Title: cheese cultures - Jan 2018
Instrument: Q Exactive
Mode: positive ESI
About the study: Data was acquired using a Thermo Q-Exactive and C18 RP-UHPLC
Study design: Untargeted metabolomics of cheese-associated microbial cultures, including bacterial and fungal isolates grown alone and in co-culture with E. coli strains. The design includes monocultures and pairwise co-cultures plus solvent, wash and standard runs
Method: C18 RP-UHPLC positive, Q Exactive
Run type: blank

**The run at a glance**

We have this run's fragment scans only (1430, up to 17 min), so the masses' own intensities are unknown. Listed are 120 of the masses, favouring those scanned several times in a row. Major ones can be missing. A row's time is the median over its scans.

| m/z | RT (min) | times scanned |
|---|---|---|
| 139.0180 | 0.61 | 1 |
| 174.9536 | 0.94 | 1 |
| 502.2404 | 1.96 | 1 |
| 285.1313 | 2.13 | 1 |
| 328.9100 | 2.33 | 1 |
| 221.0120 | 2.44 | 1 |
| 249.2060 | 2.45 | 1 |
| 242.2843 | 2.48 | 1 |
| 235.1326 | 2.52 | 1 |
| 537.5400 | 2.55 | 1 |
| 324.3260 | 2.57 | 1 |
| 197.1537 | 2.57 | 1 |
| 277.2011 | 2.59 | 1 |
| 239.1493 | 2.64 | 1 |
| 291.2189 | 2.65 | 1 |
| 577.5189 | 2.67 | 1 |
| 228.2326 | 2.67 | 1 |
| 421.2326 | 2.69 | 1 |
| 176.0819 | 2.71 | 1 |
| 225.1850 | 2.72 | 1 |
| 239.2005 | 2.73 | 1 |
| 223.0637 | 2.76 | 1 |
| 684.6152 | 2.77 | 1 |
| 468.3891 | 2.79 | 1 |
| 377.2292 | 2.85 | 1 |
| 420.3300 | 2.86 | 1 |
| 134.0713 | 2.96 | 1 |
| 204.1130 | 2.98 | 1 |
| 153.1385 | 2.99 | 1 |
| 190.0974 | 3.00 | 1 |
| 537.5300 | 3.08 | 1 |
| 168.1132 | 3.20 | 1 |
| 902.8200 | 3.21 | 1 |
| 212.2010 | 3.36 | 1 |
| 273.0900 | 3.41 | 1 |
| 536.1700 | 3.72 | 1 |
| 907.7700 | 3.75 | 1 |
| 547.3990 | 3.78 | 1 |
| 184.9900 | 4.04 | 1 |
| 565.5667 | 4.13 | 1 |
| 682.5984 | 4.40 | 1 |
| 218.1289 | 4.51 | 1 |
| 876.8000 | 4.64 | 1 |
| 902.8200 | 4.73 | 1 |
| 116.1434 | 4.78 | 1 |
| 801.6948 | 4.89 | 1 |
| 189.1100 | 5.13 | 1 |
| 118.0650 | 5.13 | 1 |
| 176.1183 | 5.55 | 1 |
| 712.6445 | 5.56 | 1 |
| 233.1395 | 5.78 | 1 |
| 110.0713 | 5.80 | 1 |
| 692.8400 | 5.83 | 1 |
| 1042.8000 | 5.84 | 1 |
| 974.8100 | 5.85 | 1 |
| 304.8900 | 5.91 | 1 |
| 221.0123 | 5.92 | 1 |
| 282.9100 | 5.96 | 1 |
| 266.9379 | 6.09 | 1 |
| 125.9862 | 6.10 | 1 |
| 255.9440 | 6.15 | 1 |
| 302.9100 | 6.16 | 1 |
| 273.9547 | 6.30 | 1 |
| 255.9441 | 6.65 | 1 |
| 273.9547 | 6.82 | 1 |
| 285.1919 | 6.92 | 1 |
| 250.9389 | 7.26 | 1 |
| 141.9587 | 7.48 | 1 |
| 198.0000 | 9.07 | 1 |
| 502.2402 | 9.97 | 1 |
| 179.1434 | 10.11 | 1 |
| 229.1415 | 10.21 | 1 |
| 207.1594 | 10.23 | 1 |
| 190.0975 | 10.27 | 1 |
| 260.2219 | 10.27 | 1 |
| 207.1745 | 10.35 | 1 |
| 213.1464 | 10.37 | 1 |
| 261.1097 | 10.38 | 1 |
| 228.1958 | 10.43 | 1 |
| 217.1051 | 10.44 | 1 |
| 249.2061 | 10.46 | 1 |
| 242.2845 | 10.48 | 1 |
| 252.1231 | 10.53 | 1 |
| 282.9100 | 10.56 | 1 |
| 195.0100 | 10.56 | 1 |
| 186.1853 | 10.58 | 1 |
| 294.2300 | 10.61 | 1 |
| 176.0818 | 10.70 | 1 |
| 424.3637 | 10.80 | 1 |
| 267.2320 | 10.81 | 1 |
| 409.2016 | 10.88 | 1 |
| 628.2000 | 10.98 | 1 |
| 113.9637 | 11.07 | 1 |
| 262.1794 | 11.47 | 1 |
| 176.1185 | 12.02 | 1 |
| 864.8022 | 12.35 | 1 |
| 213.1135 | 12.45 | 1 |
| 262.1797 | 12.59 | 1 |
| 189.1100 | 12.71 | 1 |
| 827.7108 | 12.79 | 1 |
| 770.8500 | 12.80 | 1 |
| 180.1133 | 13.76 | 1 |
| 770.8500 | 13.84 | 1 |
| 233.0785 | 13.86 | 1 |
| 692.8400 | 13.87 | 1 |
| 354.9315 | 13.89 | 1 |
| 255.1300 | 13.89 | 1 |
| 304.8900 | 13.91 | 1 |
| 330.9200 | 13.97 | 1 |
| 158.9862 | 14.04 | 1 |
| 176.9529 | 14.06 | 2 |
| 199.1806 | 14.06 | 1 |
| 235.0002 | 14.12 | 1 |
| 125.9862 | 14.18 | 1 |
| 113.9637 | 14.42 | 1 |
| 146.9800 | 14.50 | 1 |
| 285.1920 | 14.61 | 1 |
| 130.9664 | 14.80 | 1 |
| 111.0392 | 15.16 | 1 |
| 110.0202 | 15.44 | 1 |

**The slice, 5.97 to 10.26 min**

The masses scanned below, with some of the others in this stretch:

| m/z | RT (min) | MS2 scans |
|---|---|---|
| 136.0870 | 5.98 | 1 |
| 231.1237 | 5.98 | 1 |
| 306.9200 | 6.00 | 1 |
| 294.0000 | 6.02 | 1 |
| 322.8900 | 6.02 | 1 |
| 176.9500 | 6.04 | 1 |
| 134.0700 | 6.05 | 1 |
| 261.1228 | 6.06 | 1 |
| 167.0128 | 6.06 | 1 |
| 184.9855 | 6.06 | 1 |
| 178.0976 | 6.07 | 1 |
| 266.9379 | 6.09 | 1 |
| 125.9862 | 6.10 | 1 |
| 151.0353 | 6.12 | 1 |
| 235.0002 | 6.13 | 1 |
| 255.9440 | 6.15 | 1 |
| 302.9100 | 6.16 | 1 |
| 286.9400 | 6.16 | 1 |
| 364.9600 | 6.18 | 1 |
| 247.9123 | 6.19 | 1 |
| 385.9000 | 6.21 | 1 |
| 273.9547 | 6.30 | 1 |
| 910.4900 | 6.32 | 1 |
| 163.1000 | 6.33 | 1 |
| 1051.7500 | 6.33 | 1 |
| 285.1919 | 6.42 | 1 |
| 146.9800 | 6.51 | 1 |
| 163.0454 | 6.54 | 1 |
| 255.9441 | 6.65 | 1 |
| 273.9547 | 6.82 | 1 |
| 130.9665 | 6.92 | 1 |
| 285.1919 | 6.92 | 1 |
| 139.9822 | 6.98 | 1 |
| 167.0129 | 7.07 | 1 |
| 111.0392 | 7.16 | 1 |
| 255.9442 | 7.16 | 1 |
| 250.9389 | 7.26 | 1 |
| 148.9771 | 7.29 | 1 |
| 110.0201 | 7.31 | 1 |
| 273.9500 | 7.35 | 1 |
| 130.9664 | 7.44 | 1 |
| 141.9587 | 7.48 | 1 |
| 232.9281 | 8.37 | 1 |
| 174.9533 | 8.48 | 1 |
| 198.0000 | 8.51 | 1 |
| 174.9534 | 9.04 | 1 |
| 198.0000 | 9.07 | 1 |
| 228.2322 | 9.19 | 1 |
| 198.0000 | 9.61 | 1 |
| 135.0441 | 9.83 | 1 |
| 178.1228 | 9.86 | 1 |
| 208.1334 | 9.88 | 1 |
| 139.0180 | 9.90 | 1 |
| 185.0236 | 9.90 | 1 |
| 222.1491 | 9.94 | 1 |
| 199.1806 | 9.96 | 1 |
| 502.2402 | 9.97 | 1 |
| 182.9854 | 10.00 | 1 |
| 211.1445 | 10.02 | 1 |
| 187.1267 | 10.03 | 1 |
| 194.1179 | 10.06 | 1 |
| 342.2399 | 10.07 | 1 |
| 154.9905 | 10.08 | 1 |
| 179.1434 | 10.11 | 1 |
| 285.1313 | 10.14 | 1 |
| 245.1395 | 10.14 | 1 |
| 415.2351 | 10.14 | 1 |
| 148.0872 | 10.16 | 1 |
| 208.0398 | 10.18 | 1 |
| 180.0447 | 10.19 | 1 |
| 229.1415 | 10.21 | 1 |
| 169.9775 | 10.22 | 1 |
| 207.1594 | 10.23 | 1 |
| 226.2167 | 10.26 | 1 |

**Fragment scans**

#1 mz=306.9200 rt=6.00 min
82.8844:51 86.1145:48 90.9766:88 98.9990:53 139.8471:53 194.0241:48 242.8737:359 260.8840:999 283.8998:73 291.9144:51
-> Reads as inorganic or metal-containing ion.

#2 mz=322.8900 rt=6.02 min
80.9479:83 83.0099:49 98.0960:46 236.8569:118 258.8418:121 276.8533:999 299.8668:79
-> Reads as inorganic or metal-containing ion.

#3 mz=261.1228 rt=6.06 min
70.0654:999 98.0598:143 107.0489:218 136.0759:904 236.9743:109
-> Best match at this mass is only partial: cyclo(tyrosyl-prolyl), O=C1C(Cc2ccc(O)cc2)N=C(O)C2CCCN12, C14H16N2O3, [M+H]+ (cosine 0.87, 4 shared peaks). Candidate ion formulas, none certain: C14H17N2O3+, score 0.39. Small ions: 136.0759 C8H10NO+, 107.0489 C7H7O+, 98.0598 C5H8NO+, 70.0654 C4H8N+.

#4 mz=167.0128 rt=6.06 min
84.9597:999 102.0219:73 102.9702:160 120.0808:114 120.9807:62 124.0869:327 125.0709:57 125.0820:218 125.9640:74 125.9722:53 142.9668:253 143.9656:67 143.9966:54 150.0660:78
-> Reads as inorganic or metal-containing ion. A better scan would help confirm this.

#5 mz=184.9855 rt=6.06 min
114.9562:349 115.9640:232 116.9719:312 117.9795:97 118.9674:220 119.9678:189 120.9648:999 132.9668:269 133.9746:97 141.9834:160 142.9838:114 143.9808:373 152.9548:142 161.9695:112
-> Reads as inorganic or metal-containing ion.

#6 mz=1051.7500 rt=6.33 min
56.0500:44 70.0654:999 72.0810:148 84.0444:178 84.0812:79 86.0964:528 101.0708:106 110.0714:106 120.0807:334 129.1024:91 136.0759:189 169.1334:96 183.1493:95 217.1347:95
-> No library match. Formula: undetermined. Small ions: 169.1334 C9H17N2O+, 136.0759 C8H10NO+, 129.1024 C6H13N2O+, 120.0807 C8H10N+, 110.0714 C5H8N3+, 101.0708 C4H9N2O+, 86.0964 C5H12N+, 84.0812 C5H10N+, 84.0444 C4H6NO+, 72.0810 C4H10N+, 70.0654 C4H8N+.

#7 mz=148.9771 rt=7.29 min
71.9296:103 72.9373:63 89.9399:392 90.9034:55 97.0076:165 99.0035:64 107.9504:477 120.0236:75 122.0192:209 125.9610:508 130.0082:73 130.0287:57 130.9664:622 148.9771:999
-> Reads as inorganic or metal-containing ion.

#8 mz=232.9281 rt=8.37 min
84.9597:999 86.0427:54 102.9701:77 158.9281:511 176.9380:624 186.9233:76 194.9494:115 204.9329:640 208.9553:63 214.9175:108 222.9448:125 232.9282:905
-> Reads as inorganic or metal-containing ion.

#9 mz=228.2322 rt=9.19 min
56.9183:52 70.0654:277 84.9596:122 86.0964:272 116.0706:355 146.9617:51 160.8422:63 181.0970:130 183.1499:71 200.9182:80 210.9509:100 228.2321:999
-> Likely formula C14H29NO ([M+H]+, ion C14H30NO+).

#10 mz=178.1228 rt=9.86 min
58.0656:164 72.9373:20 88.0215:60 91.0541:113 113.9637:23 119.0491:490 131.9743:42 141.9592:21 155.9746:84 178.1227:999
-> The ion is C11H16NO+.
Ranked candidates for C11H16NO [M]+: (3-formylphenyl)methyl-trimethylazanium, C[N+](C)(C)Cc1cccc(C=O)c1, p=0.28 | (2-formylphenyl)methyl-trimethylazanium, C[N+](C)(C)Cc1ccccc1C=O, p=0.27 | trimethyl(phenacyl)azanium, C[N+](C)(C)CC(=O)c1ccccc1, p=0.16 | (4-formylphenyl)methyl-trimethylazanium, C[N+](C)(C)Cc1ccc(C=O)cc1, p=0.04 | not listed, p=0.25
Peak formulas, by exact mass: 58.0656 = C3H8N+ (loss of C8H8O) | 91.0541 = C7H7+ (loss of C4H9NO) | 119.0491 = C8H7O+ (loss of C3H9N) | 178.1227 = C11H16NO+ precursor

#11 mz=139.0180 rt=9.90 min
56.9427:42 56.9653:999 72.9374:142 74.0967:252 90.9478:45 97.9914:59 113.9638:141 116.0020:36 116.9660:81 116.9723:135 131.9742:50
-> Reads as inorganic or metal-containing ion.

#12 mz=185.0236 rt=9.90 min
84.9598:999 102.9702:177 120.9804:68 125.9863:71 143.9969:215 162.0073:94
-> Probably not a sample metabolite as such: calcium adduct ion, CaC5H9N2O3+.

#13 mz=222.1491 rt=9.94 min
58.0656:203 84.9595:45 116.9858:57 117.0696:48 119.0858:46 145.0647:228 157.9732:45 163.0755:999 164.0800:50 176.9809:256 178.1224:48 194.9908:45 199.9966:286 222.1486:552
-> Best ion formula, uncertain: C13H20NO2+.
Peak formulas, by exact mass: 58.0656 = C3H8N+ (loss of C10H12O2) | 117.0696 = C9H9+ (loss of C4H11NO2) | 119.0858 = C9H11+ (loss of C4H9NO2) | 145.0647 = C10H9O+ | 163.0755 = C10H11O2+ (loss of C3H9N) | 178.1224 = C11H16NO+ (loss of C2H4O) | 222.1486 = C13H20NO2+ precursor

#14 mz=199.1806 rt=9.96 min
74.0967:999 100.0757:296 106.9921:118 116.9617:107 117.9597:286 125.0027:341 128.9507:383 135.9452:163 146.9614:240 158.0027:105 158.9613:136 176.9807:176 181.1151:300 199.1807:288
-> Best ion formula, uncertain: C11H23N2O+. Much of the strong signal is not assigned to this ion.

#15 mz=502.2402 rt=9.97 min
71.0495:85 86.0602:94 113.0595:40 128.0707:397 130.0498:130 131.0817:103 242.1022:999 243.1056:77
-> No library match. Candidate ion formulas, none certain: C22H36N3O10+, score 0.39. Small ions: 131.0817 C5H11N2O2+, 130.0498 C5H8NO3+, 128.0707 C6H10NO2+, 86.0602 C4H8NO+, 71.0495 C4H7O+.

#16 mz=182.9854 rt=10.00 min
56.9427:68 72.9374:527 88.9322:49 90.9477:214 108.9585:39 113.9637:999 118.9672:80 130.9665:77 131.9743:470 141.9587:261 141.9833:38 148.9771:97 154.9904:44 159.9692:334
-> Reads as inorganic or metal-containing ion.

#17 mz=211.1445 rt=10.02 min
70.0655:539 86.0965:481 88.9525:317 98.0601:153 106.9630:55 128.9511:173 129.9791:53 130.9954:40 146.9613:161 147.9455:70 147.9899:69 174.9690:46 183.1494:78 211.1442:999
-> Tentatively Cyclo(proline-leucine), CC(C)CC1NC(=O)C2CCCN2C1=O or a related isomer (C11H18N2O2, [M+H]+).
Ranked candidates for C11H18N2O2 [M+H]+: Cyclo(proline-leucine), CC(C)CC1NC(=O)C2CCCN2C1=O, p=0.15 | not listed, p=0.85
Peak formulas, by exact mass: 70.0655 = C4H8N+ (loss of C7H11NO2) | 86.0965 = C5H12N+ (loss of C6H7NO2) | 98.0601 = C5H8NO+ (loss of C6H11NO) | 183.1494 = C10H19N2O+ (loss of CO) | 211.1442 = C11H19N2O2+ precursor

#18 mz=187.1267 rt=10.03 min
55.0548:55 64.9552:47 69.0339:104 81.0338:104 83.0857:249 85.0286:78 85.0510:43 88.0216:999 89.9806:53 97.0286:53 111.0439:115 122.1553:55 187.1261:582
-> [M+H]+ of C9H18N2S, probably 3-cyclohexyl-1,1-dimethylthiourea, CN(C)C(=S)NC1CCCCC1. A better scan would help confirm this.
Ranked candidates for C9H18N2S [M+H]+: 3-cyclohexyl-1,1-dimethylthiourea, CN(C)C(=S)NC1CCCCC1, p=0.73 | not listed, p=0.27
Peak formulas, by exact mass: 55.0548 = C4H7+ (loss of C5H12N2S) | 83.0857 = C6H11+ (loss of C3H8N2S) | 88.0216 = C3H6NS+ (loss of C6H13N) | 187.1261 = C9H19N2S+ precursor

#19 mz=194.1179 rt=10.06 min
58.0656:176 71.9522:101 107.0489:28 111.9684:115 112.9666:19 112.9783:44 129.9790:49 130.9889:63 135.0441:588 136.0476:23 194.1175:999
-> Tentatively (4-carboxyphenyl)methyl-trimethylazanium, C[N+](C)(C)Cc1ccc(C(=O)O)cc1 or a related isomer (C11H16NO2, [M]+).
Ranked candidates for C11H16NO2 [M]+: (4-carboxyphenyl)methyl-trimethylazanium, C[N+](C)(C)Cc1ccc(C(=O)O)cc1, p=0.30 | (3-carboxyphenyl)methyl-trimethylazanium, C[N+](C)(C)Cc1cccc(C(=O)O)c1, p=0.03 | not listed, p=0.67
Peak formulas, by exact mass: 58.0656 = C3H8N+ (loss of C8H8O2) | 107.0489 = C7H7O+ (loss of C4H9NO) | 135.0441 = C8H7O2+ (loss of C3H9N) | 194.1175 = C11H16NO2+ precursor

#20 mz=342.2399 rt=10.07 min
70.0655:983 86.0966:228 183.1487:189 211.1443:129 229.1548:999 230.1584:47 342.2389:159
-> C17H31N3O4, seen as [M+H]+. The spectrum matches diprotin A, CCC(C)C(NC(=O)C1CCCN1C(=O)C(N)C(C)CC)C(=O)O (MSI level 2). Isomers are not excluded.
Peak formulas, by exact mass: 70.0655 = C4H8N+ | 86.0966 = C5H12N+ | 183.1487 = C10H19N2O+ (loss of C7H13NO3) | 211.1443 = C11H19N2O2+ (loss of C6H13NO2) | 229.1548 = C11H21N2O3+ (loss of C6H11NO) | 342.2389 = C17H32N3O4+ precursor

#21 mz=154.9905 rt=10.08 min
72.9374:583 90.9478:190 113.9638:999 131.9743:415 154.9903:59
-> Reads as inorganic or metal-containing ion.

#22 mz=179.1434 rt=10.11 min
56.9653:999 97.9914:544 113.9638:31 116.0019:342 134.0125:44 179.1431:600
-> Best ion formula, uncertain: C12H19O+. This spectrum alone may not be enough to confirm it. Much of the strong signal is not assigned to this ion.

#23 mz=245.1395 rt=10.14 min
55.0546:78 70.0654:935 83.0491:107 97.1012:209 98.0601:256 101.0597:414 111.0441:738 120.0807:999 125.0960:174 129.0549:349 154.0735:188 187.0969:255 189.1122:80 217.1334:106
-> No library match. Formula: undetermined. Small ions: 129.0549 C6H9O3+, 125.0960 C8H13O+, 120.0807 C8H10N+, 111.0441 C6H7O2+, 101.0597 C5H9O2+, 98.0601 C5H8NO+, 97.1012 C7H13+, 83.0491 C5H7O+, 70.0654 C4H8N+, 55.0546 C4H7+.

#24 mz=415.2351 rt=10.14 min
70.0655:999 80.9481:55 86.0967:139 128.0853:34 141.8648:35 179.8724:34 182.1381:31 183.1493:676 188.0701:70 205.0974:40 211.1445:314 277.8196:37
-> Likely formula C22H30N4O4 ([M+H]+, ion C22H31N4O4+).
Ranked candidates for C22H30N4O4 [M+H]+: CC(C)CC(NC(=O)C1CCCN1)C(=O)NC(Cc1c[nH]c2ccccc12)C(=O)O, p=0.23 | CCC(C)C(NC(=O)C1CCCN1)C(=O)NC(Cc1c[nH]c2ccccc12)C(=O)O, p=0.10 | not listed, p=0.67
Peak formulas, by exact mass: 70.0655 = C4H8N+ | 86.0967 = C5H12N+ | 183.1493 = C10H19N2O+ | 188.0701 = C11H10NO2+ | 211.1445 = C11H19N2O2+

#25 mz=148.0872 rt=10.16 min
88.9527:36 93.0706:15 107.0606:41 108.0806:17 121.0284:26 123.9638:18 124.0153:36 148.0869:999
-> Best ion formula, uncertain: C8H10N3+.

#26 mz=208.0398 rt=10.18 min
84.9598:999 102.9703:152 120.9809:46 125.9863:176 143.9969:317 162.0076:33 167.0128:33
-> Probably not a sample metabolite as such: calcium adduct ion, CaC7H10N3O2+.

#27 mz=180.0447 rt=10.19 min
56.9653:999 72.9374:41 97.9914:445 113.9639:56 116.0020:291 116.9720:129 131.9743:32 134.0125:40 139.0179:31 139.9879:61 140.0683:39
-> Probably not a sample metabolite as such: calcium adduct ion, CaC6H10N3O+.

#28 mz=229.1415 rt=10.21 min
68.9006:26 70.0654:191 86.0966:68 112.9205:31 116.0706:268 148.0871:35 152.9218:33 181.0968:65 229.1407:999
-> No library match. Formula: undetermined. Small ions: 148.0871 C8H10N3+, 86.0966 C5H12N+, 70.0654 C4H8N+.

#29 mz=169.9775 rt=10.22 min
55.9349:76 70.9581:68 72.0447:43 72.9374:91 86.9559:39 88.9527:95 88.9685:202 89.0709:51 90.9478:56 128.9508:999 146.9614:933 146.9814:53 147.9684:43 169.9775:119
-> Reads as inorganic or metal-containing ion.

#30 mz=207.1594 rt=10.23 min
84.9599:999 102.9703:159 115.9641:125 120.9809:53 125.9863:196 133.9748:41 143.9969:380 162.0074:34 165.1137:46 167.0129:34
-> Best ion formula, uncertain: C10H23O4+. This spectrum alone may not be enough to confirm it. Much of the strong signal is not assigned to this ion.

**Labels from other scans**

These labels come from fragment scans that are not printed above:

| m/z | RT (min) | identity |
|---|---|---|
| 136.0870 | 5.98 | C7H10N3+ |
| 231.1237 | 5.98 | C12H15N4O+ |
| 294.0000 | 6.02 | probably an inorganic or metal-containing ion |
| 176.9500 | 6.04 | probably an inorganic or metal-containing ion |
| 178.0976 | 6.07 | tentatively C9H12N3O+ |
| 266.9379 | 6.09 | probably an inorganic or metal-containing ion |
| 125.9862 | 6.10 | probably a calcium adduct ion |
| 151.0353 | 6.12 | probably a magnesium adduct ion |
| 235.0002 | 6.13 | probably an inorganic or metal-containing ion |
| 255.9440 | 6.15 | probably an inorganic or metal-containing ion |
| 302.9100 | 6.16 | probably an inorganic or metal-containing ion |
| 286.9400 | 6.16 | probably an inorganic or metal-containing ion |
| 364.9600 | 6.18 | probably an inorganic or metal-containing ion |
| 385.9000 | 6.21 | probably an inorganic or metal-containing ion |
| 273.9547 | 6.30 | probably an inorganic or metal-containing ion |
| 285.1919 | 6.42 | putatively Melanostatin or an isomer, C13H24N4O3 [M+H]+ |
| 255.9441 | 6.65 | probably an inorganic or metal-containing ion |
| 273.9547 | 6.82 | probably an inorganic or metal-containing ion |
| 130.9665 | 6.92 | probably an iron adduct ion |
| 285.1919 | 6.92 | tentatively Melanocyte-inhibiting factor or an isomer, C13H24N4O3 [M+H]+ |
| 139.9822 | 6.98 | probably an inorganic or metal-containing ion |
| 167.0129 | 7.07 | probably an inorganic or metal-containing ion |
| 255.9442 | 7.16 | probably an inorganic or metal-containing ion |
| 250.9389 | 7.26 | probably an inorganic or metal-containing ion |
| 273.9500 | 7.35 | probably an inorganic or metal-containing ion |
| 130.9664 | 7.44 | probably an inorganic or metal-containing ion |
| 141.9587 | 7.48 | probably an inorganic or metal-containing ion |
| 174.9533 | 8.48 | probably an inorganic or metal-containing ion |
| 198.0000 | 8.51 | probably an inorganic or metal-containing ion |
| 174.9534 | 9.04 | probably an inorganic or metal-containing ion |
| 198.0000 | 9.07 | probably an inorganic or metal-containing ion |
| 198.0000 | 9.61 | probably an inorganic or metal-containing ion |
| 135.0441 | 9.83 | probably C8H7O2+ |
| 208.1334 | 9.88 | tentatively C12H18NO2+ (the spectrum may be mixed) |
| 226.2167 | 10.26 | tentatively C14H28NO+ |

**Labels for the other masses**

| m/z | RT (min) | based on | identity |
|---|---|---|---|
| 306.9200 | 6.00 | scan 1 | probably an inorganic or metal-containing ion |
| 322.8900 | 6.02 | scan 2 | probably an inorganic or metal-containing ion |
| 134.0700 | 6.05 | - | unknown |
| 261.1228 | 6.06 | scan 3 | unknown |
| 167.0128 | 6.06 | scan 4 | probably an inorganic or metal-containing ion |
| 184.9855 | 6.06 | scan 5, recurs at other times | probably an inorganic or metal-containing ion (perhaps background, or a peak's tail) |
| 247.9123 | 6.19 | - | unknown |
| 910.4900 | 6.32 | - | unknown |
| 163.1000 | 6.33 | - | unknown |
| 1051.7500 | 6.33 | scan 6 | unknown |
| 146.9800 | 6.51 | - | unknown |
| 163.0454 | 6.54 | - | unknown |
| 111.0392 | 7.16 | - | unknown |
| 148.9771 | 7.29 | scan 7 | probably an inorganic or metal-containing ion |
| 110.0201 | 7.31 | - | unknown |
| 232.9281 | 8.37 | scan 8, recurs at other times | probably an inorganic or metal-containing ion (perhaps background, or a peak's tail) |
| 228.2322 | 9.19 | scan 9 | probably C14H29NO [M+H]+ |
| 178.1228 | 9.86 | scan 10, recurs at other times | C11H16NO+ (perhaps background, or a peak's tail) |
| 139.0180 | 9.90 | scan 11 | probably an inorganic or metal-containing ion |
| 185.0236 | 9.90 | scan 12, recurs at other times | probably a calcium adduct ion (perhaps background, or a peak's tail) |
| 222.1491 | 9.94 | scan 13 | tentatively C13H20NO2+ |
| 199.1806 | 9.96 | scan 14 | tentatively C11H23N2O+ (the spectrum may be mixed) |
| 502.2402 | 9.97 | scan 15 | unknown |
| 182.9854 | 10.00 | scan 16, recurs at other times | probably an inorganic or metal-containing ion (perhaps background, or a peak's tail) |
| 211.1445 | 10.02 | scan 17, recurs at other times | tentatively Cyclo(proline-leucine) or an isomer, C11H18N2O2 [M+H]+ (perhaps background, or a peak's tail) |
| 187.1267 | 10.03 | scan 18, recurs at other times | likely 3-cyclohexyl-1,1-dimethylthiourea, C9H18N2S [M+H]+ (perhaps background, or a peak's tail) |
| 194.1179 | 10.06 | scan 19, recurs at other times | tentatively (4-carboxyphenyl)methyl-trimethylazanium or an isomer, C11H16NO2 [M]+, usually a lab contaminant (perhaps background, or a peak's tail) |
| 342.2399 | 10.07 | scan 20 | putatively diprotin A or an isomer, C17H31N3O4 [M+H]+ |
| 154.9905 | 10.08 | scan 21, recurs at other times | probably an inorganic or metal-containing ion (perhaps background, or a peak's tail) |
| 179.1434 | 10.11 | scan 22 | tentatively C12H19O+ (the spectrum may be mixed) |
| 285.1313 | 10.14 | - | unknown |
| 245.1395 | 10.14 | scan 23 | unknown |
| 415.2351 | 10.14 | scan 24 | probably C22H30N4O4 [M+H]+ |
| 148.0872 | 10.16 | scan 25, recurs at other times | tentatively C8H10N3+ (perhaps background, or a peak's tail) |
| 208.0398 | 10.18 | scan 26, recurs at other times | probably a calcium adduct ion (perhaps background, or a peak's tail) |
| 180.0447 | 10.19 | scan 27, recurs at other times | probably a calcium adduct ion (perhaps background, or a peak's tail) |
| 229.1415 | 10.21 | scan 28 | unknown |
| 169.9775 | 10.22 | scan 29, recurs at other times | probably an inorganic or metal-containing ion (perhaps background, or a peak's tail) |
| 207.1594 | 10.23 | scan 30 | tentatively C10H23O4+ (the spectrum may be mixed) |